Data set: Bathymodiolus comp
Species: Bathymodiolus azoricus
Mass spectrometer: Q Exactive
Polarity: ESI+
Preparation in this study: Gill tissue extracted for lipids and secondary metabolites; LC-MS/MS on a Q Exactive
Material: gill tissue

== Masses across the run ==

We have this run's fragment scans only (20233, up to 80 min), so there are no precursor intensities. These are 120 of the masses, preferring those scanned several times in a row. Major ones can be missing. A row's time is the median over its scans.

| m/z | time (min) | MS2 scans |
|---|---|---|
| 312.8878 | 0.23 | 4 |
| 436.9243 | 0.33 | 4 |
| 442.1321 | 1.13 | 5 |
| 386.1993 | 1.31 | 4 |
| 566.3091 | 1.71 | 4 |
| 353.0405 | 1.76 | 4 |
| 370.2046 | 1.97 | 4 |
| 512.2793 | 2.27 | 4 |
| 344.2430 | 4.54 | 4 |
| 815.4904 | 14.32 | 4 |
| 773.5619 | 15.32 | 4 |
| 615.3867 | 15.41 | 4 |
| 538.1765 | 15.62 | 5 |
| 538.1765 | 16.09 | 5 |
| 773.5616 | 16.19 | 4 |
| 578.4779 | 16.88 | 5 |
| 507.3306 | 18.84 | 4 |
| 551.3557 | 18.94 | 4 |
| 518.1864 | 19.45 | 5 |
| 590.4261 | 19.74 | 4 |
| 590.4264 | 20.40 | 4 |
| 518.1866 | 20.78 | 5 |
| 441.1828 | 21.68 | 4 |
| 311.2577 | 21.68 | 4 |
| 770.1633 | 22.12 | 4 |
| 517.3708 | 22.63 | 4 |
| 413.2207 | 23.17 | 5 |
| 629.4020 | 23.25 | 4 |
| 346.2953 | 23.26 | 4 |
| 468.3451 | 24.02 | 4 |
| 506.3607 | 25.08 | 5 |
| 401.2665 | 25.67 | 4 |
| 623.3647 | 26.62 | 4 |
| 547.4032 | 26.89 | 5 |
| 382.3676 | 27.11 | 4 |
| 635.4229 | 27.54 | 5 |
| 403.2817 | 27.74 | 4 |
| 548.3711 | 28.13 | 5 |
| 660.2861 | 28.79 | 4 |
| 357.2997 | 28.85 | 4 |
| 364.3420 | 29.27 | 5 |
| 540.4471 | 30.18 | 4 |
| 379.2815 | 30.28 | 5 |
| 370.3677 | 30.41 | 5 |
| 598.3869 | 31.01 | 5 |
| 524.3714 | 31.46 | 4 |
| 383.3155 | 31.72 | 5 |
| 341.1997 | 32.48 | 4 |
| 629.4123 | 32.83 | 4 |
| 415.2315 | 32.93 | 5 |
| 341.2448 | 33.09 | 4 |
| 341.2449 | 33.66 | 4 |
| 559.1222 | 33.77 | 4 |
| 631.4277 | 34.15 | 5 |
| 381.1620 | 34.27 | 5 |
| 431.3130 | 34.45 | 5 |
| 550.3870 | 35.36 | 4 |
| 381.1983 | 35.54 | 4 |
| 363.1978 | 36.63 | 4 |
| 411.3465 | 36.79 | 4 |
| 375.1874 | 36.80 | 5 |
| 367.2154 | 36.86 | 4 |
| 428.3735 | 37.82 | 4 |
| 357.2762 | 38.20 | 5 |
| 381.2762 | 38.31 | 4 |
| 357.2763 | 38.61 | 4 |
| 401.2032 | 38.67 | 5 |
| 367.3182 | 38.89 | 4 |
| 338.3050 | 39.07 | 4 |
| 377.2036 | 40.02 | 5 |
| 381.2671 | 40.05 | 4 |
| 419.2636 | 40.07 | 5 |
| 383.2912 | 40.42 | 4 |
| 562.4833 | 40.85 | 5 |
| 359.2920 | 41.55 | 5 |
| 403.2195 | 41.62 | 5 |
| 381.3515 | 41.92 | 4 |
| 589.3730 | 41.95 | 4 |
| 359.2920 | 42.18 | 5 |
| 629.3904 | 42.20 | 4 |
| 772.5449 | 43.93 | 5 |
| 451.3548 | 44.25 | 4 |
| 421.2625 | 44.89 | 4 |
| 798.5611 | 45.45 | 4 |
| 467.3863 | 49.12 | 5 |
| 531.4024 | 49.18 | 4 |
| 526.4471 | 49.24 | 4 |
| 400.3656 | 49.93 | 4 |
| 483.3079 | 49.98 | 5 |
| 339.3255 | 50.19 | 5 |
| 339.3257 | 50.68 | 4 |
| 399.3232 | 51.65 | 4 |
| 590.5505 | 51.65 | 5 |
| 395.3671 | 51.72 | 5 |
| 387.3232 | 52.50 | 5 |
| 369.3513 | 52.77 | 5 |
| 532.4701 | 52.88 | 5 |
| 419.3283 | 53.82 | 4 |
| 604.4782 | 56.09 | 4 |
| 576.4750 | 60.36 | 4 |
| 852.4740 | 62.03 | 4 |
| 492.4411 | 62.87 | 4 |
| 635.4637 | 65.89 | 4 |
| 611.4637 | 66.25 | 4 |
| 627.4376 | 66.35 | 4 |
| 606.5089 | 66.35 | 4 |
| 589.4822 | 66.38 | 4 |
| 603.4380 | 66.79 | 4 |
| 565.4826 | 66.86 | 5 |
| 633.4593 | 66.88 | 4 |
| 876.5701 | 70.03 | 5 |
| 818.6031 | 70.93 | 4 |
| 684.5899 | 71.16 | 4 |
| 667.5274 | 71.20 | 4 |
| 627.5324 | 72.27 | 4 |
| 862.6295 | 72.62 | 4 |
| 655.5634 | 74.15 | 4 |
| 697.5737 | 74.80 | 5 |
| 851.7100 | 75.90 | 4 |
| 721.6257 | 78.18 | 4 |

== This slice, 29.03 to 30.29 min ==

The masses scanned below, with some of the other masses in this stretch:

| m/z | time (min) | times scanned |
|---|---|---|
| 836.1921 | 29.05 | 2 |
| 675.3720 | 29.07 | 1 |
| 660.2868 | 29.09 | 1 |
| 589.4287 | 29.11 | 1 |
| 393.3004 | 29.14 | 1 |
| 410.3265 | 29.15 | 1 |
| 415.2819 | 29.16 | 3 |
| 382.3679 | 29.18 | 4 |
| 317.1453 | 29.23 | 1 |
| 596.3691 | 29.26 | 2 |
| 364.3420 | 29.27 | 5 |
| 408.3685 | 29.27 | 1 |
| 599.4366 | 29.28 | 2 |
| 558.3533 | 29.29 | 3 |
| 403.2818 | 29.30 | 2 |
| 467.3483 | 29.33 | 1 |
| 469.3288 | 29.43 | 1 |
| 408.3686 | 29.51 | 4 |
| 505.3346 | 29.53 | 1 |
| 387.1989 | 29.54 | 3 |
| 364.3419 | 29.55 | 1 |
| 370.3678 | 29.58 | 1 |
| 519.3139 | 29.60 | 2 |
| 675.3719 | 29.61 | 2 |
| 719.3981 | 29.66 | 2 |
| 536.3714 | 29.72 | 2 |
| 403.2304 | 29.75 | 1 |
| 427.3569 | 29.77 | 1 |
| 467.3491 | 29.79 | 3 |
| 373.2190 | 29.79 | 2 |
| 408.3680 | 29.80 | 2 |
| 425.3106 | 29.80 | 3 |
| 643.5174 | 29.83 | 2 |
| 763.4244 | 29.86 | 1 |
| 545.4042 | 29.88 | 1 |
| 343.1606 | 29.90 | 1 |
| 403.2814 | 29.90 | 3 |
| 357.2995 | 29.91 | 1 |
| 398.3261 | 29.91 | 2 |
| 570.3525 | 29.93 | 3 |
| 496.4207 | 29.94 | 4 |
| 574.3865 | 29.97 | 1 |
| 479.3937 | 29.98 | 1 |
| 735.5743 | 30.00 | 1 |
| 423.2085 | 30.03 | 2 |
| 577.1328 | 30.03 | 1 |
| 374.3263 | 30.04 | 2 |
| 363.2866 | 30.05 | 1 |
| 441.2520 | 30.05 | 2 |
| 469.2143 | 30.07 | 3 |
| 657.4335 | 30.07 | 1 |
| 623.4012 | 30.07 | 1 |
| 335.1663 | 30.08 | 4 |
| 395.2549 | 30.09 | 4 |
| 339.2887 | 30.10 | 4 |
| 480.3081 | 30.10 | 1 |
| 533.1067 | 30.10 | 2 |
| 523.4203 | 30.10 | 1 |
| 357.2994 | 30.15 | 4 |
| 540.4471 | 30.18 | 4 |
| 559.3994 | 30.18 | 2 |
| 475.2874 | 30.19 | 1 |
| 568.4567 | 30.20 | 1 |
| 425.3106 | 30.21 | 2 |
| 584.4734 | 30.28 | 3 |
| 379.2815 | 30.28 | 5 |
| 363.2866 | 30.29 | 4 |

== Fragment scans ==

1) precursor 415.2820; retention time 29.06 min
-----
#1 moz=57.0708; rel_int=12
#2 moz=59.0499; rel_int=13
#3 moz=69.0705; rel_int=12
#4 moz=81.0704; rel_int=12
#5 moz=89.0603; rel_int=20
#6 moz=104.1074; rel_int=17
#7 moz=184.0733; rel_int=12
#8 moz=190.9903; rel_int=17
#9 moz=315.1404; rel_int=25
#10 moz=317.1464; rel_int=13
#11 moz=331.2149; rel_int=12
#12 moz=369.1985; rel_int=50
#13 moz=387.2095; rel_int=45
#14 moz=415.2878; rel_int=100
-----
By mass alone: 104.1074 C5H14NO+, 89.0603 C4H9O2+, 81.0704 C6H9+, 69.0705 C5H9+. Often a marker: 104.1074 (choline), 89.0603 (polyethylene glycol unit); isomers are possible.

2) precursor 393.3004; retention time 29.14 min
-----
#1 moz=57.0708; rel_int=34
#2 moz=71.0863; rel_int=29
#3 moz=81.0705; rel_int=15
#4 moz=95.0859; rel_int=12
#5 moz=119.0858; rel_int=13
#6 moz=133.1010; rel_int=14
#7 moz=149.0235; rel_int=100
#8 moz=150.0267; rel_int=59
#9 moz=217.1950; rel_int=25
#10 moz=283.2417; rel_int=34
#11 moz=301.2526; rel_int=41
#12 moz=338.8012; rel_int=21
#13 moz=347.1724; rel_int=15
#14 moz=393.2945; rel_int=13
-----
Best ion formula, uncertain: C24H41O4+. Estimated probability 0.86.
Peak assignments:
301.2526: C21H33O+
217.1950: C16H25+
149.0235: C8H5O3+
133.1010: C10H13+
119.0858: C9H11+
95.0859: C7H11+
81.0705: C6H9+
71.0863: C5H11+
57.0708: C4H9+
Ranked candidates for C24H40O4 [M+H]+:
0.07 Hyodeoxycholic acid, CC(CCC(=O)O)C1CCC2C3CC(O)C4CC(O)CCC4(C)C3CCC12C
0.03 ChenoDeoxyCholic acid, CC(CCC(=O)O)C1CCC2C3C(O)CC4CC(O)CCC4(C)C3CCC12C
0.90 other

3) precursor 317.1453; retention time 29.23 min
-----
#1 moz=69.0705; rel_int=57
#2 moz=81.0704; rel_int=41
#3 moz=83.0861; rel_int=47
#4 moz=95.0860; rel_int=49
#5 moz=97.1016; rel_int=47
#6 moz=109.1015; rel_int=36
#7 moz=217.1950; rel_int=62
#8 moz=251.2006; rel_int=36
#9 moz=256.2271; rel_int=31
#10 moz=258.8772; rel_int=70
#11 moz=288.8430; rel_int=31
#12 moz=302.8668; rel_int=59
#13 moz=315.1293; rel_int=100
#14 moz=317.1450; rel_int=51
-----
By mass alone: 109.1015 C8H13+, 97.1016 C7H13+, 95.0860 C7H11+, 83.0861 C6H11+, 81.0704 C6H9+, 69.0705 C5H9+.

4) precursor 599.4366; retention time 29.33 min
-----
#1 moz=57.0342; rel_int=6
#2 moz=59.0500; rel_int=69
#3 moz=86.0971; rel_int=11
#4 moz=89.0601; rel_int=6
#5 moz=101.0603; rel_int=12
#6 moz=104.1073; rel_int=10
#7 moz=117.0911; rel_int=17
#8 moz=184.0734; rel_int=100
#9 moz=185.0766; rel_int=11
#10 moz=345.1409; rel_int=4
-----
By mass alone: 117.0911 C6H13O2+, 104.1073 C5H14NO+, 101.0603 C5H9O2+, 89.0601 C4H9O2+, 86.0971 C5H12N+, 57.0342 C3H5O+.

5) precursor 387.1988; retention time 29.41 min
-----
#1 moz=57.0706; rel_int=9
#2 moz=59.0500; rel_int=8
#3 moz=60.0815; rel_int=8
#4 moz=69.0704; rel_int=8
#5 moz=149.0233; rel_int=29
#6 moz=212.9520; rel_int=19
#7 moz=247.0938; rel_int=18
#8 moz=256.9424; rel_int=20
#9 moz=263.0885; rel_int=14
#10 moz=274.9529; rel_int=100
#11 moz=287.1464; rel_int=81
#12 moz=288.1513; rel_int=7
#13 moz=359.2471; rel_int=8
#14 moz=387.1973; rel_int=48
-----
By mass alone: 69.0704 C5H9+, 60.0815 C3H10N+, 57.0706 C4H9+.

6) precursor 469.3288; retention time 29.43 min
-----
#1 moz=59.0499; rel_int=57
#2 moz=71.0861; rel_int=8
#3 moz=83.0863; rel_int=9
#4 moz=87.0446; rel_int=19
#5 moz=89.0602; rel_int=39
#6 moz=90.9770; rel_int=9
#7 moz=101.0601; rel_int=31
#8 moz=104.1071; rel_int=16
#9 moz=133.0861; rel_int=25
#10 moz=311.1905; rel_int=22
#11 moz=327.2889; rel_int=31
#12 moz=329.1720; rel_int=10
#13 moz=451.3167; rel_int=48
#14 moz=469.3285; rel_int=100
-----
Best ion formula, uncertain: C28H46NaO4+. The call may need more than this one scan. Estimated probability 0.64.
Peak assignments:
469.3285: precursor
101.0601: C5H9O2+
87.0446: C4H7O2+
83.0863: C6H11+
71.0861: C5H11+
59.0499: C3H7O+

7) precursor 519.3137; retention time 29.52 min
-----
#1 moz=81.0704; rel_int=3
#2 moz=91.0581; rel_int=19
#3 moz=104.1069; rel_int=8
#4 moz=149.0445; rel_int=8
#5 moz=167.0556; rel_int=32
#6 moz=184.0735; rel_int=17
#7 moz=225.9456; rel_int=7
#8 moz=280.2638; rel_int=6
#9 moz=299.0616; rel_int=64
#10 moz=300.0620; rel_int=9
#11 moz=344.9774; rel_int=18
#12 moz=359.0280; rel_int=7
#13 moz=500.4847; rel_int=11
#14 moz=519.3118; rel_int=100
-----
Reads as siloxane background ion. This scan alone may not settle the call. Estimated probability 0.93.

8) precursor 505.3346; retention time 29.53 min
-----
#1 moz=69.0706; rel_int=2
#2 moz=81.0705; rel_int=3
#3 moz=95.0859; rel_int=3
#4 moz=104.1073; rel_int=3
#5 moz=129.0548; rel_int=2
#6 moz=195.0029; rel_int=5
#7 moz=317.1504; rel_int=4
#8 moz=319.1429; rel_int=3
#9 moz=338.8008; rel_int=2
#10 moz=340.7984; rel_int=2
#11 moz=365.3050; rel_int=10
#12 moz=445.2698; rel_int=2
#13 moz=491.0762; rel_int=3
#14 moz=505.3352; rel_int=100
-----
By mass alone: 129.0548 C6H9O3+, 104.1073 C5H14NO+, 95.0859 C7H11+, 81.0705 C6H9+, 69.0706 C5H9+. Often a marker: 104.1073 (choline); isomers are possible.

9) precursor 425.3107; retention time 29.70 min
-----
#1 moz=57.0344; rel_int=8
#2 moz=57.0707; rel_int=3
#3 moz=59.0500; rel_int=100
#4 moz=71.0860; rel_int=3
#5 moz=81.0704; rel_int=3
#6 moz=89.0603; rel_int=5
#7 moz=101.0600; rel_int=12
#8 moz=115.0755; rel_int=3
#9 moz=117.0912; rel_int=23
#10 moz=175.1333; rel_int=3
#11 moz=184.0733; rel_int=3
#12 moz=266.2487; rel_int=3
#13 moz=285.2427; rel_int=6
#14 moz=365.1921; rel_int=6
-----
[M+H]+ of C21H44O8, probably PPG (7), CC(O)COC(C)COC(C)COC(C)COC(C)COC(C)COC(C)CO. Estimated probability 0.71. Class: Organooxygen compounds.
Peak assignments:
117.0912: C6H13O2+
101.0600: C5H9O2+
89.0603: C4H9O2+ from *COC(C)CO
59.0500: C3H7O+
57.0344: C3H5O+
Ranked candidates for C21H44O8 [M+H]+:
0.71 PPG (7), CC(O)COC(C)COC(C)COC(C)COC(C)COC(C)COC(C)CO
0.29 other

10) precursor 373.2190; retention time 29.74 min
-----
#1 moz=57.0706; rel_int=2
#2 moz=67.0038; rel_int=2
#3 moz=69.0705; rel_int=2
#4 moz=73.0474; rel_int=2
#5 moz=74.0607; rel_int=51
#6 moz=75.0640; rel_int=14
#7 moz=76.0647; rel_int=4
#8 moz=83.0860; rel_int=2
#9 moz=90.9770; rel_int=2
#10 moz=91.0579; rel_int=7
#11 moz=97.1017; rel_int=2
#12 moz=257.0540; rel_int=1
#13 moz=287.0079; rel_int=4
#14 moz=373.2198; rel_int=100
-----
By mass alone: 74.0607 C3H8NO+.

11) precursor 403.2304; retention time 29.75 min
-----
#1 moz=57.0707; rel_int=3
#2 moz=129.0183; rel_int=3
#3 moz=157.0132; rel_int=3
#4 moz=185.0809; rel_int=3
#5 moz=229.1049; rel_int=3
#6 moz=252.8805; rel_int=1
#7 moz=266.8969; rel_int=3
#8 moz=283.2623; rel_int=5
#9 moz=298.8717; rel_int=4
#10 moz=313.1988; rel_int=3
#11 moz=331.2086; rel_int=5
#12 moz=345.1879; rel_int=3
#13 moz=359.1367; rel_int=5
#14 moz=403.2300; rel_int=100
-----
No annotation.

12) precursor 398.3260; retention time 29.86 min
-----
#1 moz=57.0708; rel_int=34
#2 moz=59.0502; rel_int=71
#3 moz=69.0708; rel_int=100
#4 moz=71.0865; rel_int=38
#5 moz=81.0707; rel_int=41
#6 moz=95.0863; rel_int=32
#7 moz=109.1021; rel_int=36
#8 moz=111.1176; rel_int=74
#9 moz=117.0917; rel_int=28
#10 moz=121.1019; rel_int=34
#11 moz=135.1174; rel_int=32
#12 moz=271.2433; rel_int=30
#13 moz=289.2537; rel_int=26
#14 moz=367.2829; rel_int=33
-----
A weak lead: MG 20:3, C23H40O4, [M+NH4]+. Estimated probability 0.67.
Peak assignments:
289.2537: C20H33O+
271.2433: C20H31+
135.1174: C10H15+
121.1019: C9H13+
117.0917: C6H13O2+
111.1176: C8H15+
109.1021: C8H13+
95.0863: C7H11+
81.0707: C6H9+
71.0865: C5H11+
69.0708: C5H9+
59.0502: C3H7O+
57.0708: C4H9+

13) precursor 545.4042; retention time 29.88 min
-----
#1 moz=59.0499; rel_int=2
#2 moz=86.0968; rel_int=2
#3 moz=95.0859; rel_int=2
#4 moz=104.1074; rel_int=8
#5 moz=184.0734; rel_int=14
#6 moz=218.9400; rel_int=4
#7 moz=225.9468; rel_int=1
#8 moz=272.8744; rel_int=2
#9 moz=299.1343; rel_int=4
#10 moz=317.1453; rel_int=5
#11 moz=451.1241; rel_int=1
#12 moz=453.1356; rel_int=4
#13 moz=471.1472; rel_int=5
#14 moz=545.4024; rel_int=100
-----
By mass alone: 104.1074 C5H14NO+, 95.0859 C7H11+, 86.0968 C5H12N+, 59.0499 C3H7O+. Often a marker: 104.1074 (choline); isomers are possible.

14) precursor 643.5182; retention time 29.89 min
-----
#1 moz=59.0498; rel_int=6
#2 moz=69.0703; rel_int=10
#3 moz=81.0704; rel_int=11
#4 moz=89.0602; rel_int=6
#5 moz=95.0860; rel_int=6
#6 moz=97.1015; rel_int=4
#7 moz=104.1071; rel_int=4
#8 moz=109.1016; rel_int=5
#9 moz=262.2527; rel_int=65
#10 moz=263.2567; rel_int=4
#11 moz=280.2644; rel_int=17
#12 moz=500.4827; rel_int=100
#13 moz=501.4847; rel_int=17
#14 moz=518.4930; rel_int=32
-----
[M+H]+ of C36H71N2O5P; a weak lead is CCCCCCCCCC=CCCC=CC(O)C(COP(=O)(O)CCN)NC(=O)CCCCCCCCCCCCCCC or something close to it. Estimated probability 0.52.
Peak assignments:
518.4930: C34H64NO2+
500.4827: C34H62NO+
280.2644: C18H34NO+
262.2527: C18H32N+
109.1016: C8H13+
95.0860: C7H11+
81.0704: C6H9+
69.0703: C5H9+
59.0498: C3H7O+
Ranked candidates for C36H71N2O5P [M+H]+:
0.37 CCCCCCCCCC=CCCC=CC(O)C(COP(=O)(O)CCN)NC(=O)CCCCCCCCCCCCCCC
0.63 other

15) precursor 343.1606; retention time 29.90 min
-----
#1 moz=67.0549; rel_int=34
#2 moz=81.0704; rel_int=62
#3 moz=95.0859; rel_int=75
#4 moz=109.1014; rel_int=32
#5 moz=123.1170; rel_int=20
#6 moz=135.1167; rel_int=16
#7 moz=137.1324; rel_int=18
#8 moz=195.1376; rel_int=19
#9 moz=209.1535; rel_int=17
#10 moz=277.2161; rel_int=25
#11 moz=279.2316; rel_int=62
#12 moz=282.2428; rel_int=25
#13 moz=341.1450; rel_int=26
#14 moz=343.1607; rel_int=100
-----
By mass alone: 137.1324 C10H17+, 135.1167 C10H15+, 123.1170 C9H15+, 109.1014 C8H13+, 95.0859 C7H11+, 81.0704 C6H9+, 67.0549 C5H7+.

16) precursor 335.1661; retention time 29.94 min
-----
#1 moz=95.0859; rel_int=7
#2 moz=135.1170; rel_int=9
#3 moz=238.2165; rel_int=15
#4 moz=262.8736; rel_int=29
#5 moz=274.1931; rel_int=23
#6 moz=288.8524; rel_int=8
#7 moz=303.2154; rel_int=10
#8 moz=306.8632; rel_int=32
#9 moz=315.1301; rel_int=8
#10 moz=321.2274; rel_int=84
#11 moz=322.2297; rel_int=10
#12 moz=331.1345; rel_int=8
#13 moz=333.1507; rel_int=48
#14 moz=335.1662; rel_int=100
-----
By mass alone: 135.1170 C10H15+, 95.0859 C7H11+.

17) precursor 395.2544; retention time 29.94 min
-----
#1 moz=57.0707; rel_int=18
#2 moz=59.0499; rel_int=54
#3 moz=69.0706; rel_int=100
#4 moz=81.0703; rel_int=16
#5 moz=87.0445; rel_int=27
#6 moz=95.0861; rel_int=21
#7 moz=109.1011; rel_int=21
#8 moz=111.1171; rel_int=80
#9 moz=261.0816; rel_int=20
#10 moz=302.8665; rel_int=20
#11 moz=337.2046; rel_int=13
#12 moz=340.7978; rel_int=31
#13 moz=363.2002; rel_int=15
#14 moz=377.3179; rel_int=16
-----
By mass alone: 111.1171 C8H15+, 109.1011 C8H13+, 95.0861 C7H11+, 87.0445 C4H7O2+, 81.0703 C6H9+, 69.0706 C5H9+, 59.0499 C3H7O+. Candidate ion formulas, none certain: C21H35N2O5+ 0.24; C19H40O6P+ 0.09.

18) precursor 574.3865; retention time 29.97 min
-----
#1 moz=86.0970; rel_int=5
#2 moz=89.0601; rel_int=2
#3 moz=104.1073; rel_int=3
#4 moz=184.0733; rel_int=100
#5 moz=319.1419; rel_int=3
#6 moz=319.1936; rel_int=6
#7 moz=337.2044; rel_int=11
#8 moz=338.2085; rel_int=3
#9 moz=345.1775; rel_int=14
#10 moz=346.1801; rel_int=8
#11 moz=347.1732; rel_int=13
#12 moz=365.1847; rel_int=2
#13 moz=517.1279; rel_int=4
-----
Fragments are those of a lysophosphatidylcholine. Mass fits LPC 22:3, C30H56NO7P, as [M+H]+. Double-bond position and branching are not determined.
Peak assignments:
184.0733: C5H15NO4P+
86.0970: C5H12N+

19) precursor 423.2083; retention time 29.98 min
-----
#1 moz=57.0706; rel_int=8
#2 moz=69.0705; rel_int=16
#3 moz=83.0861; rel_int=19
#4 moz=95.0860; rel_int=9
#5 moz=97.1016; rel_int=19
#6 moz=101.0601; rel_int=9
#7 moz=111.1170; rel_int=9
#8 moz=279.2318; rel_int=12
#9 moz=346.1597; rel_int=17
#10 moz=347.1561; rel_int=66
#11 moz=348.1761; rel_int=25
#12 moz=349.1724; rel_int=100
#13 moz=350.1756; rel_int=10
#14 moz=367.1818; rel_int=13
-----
By mass alone: 111.1170 C8H15+, 101.0601 C5H9O2+, 97.1016 C7H13+, 95.0860 C7H11+, 83.0861 C6H11+, 69.0705 C5H9+, 57.0706 C4H9+.

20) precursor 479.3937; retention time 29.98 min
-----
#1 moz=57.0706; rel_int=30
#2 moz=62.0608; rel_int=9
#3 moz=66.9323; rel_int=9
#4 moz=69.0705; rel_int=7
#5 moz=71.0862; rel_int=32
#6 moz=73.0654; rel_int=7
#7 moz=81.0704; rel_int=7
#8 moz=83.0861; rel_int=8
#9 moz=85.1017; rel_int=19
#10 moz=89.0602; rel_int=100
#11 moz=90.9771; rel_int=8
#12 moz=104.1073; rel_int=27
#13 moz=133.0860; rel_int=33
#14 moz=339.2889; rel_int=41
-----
[M+H]+ of C26H54O7; a weak lead is 3,6,9,12,15,18-Hexaoxadotriacontan-1-ol, CCCCCCCCCCCCCCOCCOCCOCCOCCOCCOCCO or something close to it. Estimated probability 0.62. Class: Organooxygen compounds.
Peak assignments:
85.1017: C6H13+
83.0861: C6H11+
81.0704: C6H9+
73.0654: C4H9O+
71.0862: C5H11+
69.0705: C5H9+
57.0706: C4H9+

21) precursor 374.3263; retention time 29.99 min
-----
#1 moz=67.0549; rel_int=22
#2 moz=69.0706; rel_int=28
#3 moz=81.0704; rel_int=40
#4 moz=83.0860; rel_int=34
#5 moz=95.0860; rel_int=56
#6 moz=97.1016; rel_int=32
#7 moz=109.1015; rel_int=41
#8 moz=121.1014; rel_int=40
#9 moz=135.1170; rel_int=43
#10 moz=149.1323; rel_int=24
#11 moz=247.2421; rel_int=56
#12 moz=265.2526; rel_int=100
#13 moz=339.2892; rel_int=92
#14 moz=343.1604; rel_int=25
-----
Ion formula C21H44NO4+; adduct and structure open. Estimated probability 1.00. Class: Glycerolipids.
Peak assignments:
339.2892: C21H39O3+
265.2526: C18H33O+
247.2421: C18H31+
149.1323: C11H17+
135.1170: C10H15+
121.1014: C9H13+
109.1015: C8H13+
97.1016: C7H13+
95.0860: C7H11+
83.0860: C6H11+
81.0704: C6H9+
69.0706: C5H9+
67.0549: C5H7+

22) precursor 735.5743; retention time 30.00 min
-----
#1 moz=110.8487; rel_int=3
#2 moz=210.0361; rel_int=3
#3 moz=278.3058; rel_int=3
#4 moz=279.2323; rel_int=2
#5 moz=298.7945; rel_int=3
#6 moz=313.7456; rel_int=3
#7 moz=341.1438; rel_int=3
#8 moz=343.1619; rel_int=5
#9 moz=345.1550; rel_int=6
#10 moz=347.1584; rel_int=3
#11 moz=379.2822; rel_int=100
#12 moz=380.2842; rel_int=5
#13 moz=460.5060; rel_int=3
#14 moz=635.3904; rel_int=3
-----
Probably MG 18:1, C21H40O4, as [2M+Na]+. This ion alone may not settle the call. Estimated probability 0.89.
Peak assignments:
379.2822: C21H40NaO4+

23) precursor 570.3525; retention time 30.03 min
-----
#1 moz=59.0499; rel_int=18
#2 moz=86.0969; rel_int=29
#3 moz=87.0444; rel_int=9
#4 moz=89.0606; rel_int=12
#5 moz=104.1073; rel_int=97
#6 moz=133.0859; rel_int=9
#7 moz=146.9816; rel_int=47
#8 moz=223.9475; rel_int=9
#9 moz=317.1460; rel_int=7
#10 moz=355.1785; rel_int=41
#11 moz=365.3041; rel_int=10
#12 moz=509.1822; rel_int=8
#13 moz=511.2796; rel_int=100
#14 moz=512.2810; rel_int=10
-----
A weak lead: LPC 20:2, C28H54NO7P, [M+Na]+. Estimated probability 0.52.
Peak assignments:
511.2796: C25H45NaO7P+
365.3041: C21H42NaO3+
146.9816: C2H5NaO4P+
104.1073: C5H14NO+
87.0444: C4H7O2+
86.0969: C5H12N+
59.0499: C3H7O+

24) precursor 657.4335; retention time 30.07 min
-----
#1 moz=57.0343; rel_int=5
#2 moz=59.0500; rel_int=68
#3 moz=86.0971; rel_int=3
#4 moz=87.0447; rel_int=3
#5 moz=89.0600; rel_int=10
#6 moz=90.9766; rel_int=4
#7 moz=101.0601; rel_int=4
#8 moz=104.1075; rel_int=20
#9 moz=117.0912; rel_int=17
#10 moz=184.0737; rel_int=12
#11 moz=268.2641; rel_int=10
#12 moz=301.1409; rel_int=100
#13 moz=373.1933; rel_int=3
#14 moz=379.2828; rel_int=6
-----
By mass alone: 117.0912 C6H13O2+, 104.1075 C5H14NO+, 89.0600 C4H9O2+. Often a marker: 104.1075 (choline); isomers are possible.

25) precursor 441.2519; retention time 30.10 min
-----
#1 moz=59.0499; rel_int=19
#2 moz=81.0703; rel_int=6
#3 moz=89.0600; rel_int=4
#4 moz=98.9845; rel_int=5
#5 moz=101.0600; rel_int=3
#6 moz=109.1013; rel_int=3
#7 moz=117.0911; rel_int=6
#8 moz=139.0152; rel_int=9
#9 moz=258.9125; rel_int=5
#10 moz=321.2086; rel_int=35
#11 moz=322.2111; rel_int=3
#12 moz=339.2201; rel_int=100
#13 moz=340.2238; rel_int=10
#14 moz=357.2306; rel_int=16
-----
By mass alone: 117.0911 C6H13O2+, 81.0703 C6H9+, 59.0499 C3H7O+.

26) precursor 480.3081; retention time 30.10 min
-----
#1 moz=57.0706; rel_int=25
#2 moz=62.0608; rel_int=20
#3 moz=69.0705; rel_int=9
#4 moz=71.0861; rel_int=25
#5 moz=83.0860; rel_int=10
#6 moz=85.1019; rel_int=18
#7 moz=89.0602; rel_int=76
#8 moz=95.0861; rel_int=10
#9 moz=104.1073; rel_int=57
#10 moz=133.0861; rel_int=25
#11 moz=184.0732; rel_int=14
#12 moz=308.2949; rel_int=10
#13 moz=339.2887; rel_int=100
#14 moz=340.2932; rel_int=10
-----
Ion formula C23H47NO7P+; adduct and structure open. Estimated probability 1.00. Class: Glycerophospholipids.
Peak assignments:
308.2949: C20H38NO+
184.0732: C5H15NO4P+
133.0861: C6H13O3+
104.1073: C5H14NO+
95.0861: C7H11+
89.0602: C4H9O2+
85.1019: C6H13+
83.0860: C6H11+
71.0861: C5H11+
69.0705: C5H9+
62.0608: C2H8NO+
57.0706: C4H9+

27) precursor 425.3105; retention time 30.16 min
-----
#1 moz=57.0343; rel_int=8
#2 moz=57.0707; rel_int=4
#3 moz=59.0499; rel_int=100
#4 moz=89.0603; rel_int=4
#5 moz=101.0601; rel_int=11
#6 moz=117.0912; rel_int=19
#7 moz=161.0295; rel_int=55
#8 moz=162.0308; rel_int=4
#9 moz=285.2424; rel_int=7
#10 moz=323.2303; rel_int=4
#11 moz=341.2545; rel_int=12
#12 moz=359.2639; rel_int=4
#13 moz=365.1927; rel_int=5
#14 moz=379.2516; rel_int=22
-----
[M+H]+ of C21H44O8; probably PPG (7), CC(O)COC(C)COC(C)COC(C)COC(C)COC(C)COC(C)CO or a near isomer. Estimated probability 0.90.
Peak assignments:
117.0912: C6H13O2+
101.0601: C5H9O2+
59.0499: C3H7O+
57.0707: C4H9+
57.0343: C3H5O+
Ranked candidates for C21H44O8 [M+H]+:
0.26 PPG (7), CC(O)COC(C)COC(C)COC(C)COC(C)COC(C)COC(C)CO
0.06 CC(O)COCC(C)OCC(C)OCC(C)OCC(C)OCC(C)OCC(C)O
0.68 other

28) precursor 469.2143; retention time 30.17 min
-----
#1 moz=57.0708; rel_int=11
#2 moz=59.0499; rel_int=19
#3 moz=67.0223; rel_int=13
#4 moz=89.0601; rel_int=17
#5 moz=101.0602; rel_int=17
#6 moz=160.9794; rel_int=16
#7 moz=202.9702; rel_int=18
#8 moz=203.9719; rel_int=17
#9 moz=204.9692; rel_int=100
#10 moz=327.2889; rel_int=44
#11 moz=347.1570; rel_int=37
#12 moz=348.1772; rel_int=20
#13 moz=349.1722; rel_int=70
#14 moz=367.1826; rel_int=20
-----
By mass alone: 101.0602 C5H9O2+, 89.0601 C4H9O2+, 59.0499 C3H7O+. Often a marker: 89.0601 (polyethylene glycol unit); isomers are possible.

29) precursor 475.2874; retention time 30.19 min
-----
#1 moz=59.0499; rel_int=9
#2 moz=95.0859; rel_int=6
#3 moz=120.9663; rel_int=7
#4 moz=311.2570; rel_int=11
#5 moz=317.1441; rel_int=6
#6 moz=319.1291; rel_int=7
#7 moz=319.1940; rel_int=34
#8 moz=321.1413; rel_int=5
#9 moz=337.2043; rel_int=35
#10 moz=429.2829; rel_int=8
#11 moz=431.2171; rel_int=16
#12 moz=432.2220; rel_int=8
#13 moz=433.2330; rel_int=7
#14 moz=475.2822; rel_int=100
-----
Neutral losses: CH2O2 to 429.2829. By mass alone: 95.0859 C7H11+.

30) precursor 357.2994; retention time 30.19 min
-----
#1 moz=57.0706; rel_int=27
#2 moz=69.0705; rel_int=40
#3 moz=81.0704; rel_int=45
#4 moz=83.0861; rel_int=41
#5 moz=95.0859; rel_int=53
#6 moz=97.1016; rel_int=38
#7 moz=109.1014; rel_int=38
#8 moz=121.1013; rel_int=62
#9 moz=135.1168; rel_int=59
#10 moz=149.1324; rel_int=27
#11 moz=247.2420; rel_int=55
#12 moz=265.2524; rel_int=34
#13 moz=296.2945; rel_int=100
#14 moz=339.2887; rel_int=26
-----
Ion formula C21H41O4+; adduct and structure open. Estimated probability 1.00. Class: Glycerolipids.
Peak assignments:
265.2524: C18H33O+
247.2420: C18H31+
149.1324: C11H17+
135.1168: C10H15+
121.1013: C9H13+
109.1014: C8H13+
97.1016: C7H13+
95.0859: C7H11+
83.0861: C6H11+
81.0704: C6H9+
69.0705: C5H9+
57.0706: C4H9+

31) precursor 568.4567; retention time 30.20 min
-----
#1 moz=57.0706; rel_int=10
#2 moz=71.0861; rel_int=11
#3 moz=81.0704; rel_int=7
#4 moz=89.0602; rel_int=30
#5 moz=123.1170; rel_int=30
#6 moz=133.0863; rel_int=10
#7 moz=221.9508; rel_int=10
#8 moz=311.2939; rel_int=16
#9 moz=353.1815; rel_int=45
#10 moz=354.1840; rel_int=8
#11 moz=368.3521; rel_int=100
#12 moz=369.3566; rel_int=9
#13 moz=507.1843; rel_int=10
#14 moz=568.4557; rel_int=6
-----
Best ion formula, uncertain: C33H62NO6+. Estimated probability 0.51.
Peak assignments:
568.4557: precursor
368.3521: C23H46NO2+
123.1170: C9H15+
81.0704: C6H9+
71.0861: C5H11+
57.0706: C4H9+

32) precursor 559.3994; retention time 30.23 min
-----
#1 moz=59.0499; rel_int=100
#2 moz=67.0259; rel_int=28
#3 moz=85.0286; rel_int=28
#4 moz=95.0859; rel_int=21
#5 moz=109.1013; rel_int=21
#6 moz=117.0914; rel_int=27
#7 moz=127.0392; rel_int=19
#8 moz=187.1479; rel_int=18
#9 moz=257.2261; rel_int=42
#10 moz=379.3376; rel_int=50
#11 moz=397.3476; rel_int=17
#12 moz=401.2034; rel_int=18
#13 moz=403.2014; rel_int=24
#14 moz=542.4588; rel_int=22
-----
Best ion formula, uncertain: C34H55O6+. Estimated probability 0.63.
Peak assignments:
397.3476: C28H45O+
379.3376: C28H43+
187.1479: C14H19+
127.0392: C6H7O3+
117.0914: C6H13O2+
109.1013: C8H13+
95.0859: C7H11+
85.0286: C4H5O2+
59.0499: C3H7O+

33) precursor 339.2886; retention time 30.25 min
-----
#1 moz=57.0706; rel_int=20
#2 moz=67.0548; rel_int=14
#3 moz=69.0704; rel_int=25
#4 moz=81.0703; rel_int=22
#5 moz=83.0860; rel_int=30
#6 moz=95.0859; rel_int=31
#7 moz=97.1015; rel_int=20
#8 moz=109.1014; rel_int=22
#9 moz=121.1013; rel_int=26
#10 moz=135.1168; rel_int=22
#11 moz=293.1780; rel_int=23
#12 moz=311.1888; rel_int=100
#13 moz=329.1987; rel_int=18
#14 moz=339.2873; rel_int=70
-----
By mass alone: 135.1168 C10H15+, 121.1013 C9H13+, 109.1014 C8H13+, 97.1015 C7H13+, 95.0859 C7H11+, 83.0860 C6H11+, 81.0703 C6H9+, 69.0704 C5H9+, 67.0548 C5H7+, 57.0706 C4H9+.

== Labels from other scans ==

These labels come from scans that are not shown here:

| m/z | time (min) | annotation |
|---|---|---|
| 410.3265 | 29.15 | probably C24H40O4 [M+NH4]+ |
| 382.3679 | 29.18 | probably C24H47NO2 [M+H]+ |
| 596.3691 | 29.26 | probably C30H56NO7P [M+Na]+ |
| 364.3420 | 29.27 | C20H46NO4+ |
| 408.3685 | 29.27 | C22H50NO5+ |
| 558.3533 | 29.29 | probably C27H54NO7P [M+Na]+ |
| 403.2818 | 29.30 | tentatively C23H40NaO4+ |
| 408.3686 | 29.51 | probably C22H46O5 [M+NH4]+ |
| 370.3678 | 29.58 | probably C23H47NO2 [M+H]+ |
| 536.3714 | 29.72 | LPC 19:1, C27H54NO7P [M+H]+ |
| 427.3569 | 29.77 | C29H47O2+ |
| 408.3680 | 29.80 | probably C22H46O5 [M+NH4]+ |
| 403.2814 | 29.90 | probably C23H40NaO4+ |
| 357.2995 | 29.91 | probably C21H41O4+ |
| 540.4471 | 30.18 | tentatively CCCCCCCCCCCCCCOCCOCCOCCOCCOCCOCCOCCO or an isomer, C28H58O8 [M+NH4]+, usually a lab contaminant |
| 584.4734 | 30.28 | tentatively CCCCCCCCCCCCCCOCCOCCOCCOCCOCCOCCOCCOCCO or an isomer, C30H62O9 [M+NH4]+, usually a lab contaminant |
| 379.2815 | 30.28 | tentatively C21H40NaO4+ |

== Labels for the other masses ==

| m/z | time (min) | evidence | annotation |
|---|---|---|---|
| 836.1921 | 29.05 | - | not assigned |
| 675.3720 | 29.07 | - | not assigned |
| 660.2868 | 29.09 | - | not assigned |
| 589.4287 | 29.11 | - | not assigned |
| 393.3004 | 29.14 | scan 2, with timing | probably [M+H]+ of the molecule that gives 410.3265 (C24H40O4) |
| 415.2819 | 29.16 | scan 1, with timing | probably [M+Na]+ of the molecule that gives 410.3265 (C24H40O4) |
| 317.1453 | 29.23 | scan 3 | not assigned |
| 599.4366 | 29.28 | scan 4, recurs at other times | not assigned (perhaps background, or a peak's tail) |
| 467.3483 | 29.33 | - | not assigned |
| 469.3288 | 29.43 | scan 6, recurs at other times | tentatively C28H46NaO4+ (perhaps background, or a peak's tail) |
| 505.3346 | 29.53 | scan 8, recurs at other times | not assigned (perhaps background, or a peak's tail) |
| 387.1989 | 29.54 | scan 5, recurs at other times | not assigned (perhaps background, or a peak's tail) |
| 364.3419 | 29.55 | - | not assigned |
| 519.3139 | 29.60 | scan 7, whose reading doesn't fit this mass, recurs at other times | not assigned (perhaps background, or a peak's tail) |
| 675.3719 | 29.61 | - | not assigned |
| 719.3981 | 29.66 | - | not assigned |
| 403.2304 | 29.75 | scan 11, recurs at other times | not assigned (perhaps background, or a peak's tail) |
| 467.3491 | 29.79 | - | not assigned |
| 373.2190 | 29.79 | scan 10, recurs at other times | not assigned (perhaps background, or a peak's tail) |
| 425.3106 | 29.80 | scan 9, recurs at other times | likely PPG (7), C21H44O8 [M+H]+, usually a lab contaminant (perhaps background, or a peak's tail) |
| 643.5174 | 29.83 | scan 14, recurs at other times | tentatively CCCCCCCCCC=CCCC=CC(O)C(COP(=O)(O)CCN)NC(=O)CCCCCCCCCCCCCCC or an isomer, C36H71N2O5P [M+H]+ (perhaps background, or a peak's tail) |
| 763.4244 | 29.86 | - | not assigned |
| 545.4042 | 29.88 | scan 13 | not assigned |
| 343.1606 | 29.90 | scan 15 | not assigned |
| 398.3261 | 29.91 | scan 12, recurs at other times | tentatively MG 20:3, C23H40O4 [M+NH4]+ (perhaps background, or a peak's tail) |
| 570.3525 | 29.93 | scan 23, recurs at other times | tentatively LPC 20:2, C28H54NO7P [M+Na]+ (perhaps background, or a peak's tail) |
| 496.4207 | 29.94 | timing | probably [M+NH4]+ of the molecule that gives 479.3937 (tentatively 3,6,9,12,15,18-Hexaoxadotriacontan-1-ol or an isomer), usually a lab contaminant |
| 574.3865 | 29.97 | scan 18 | LPC 22:3, C30H56NO7P [M+H]+ |
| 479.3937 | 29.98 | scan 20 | tentatively 3,6,9,12,15,18-Hexaoxadotriacontan-1-ol or an isomer, C26H54O7 [M+H]+, usually a lab contaminant |
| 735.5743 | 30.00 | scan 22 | likely MG 18:1, C21H40O4 [2M+Na]+ |
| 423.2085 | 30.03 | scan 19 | not assigned |
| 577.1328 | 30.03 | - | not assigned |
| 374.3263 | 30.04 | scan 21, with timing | probably [M+NH4]+ of the molecule that gives 735.5743 (likely MG 18:1) |
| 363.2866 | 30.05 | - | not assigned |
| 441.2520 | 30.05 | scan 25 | not assigned |
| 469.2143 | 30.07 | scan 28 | not assigned |
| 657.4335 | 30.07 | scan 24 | not assigned |
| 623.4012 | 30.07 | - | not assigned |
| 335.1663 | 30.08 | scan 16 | not assigned |
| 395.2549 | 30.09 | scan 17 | not assigned |
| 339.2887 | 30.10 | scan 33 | not assigned |
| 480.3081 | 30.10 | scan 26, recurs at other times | C23H47NO7P+ (perhaps background, or a peak's tail) |
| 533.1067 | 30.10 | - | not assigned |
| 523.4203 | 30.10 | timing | probably [M+H]+ of the molecule that gives 540.4471 (tentatively CCCCCCCCCCCCCCOCCOCCOCCOCCOCCOCCOCCO or an isomer), usually a lab contaminant |
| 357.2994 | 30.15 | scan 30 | C21H41O4+ |
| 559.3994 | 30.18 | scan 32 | tentatively C34H55O6+ |
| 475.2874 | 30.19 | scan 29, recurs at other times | not assigned (perhaps background, or a peak's tail) |
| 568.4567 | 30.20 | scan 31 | tentatively C33H62NO6+ |
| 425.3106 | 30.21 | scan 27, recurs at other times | likely PPG (7) or an isomer, C21H44O8 [M+H]+, usually a lab contaminant (perhaps background, or a peak's tail) |
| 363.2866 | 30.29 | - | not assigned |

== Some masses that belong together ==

- At 29.15 min, 3 masses probably come from one molecule, C24H40O4: 410.3265 [M+NH4]+, 393.3004 [M+H]+ and 415.2819 [M+Na]+.
- At 29.98 min, 2 masses probably come from one molecule, tentatively 3,6,9,12,15,18-Hexaoxadotriacontan-1-ol or an isomer (C26H54O7), usually a lab contaminant: 479.3937 [M+H]+ and 496.4207 [M+NH4]+.
- At 30.00 min, 2 masses probably come from one molecule, likely MG 18:1 (C21H40O4): 735.5743 [2M+Na]+ and 374.3263 [M+NH4]+.
- At 30.18 min, 2 masses probably come from one molecule, tentatively CCCCCCCCCCCCCCOCCOCCOCCOCCOCCOCCOCCO or an isomer (C28H58O8), usually a lab contaminant: 540.4471 [M+NH4]+ and 523.4203 [M+H]+.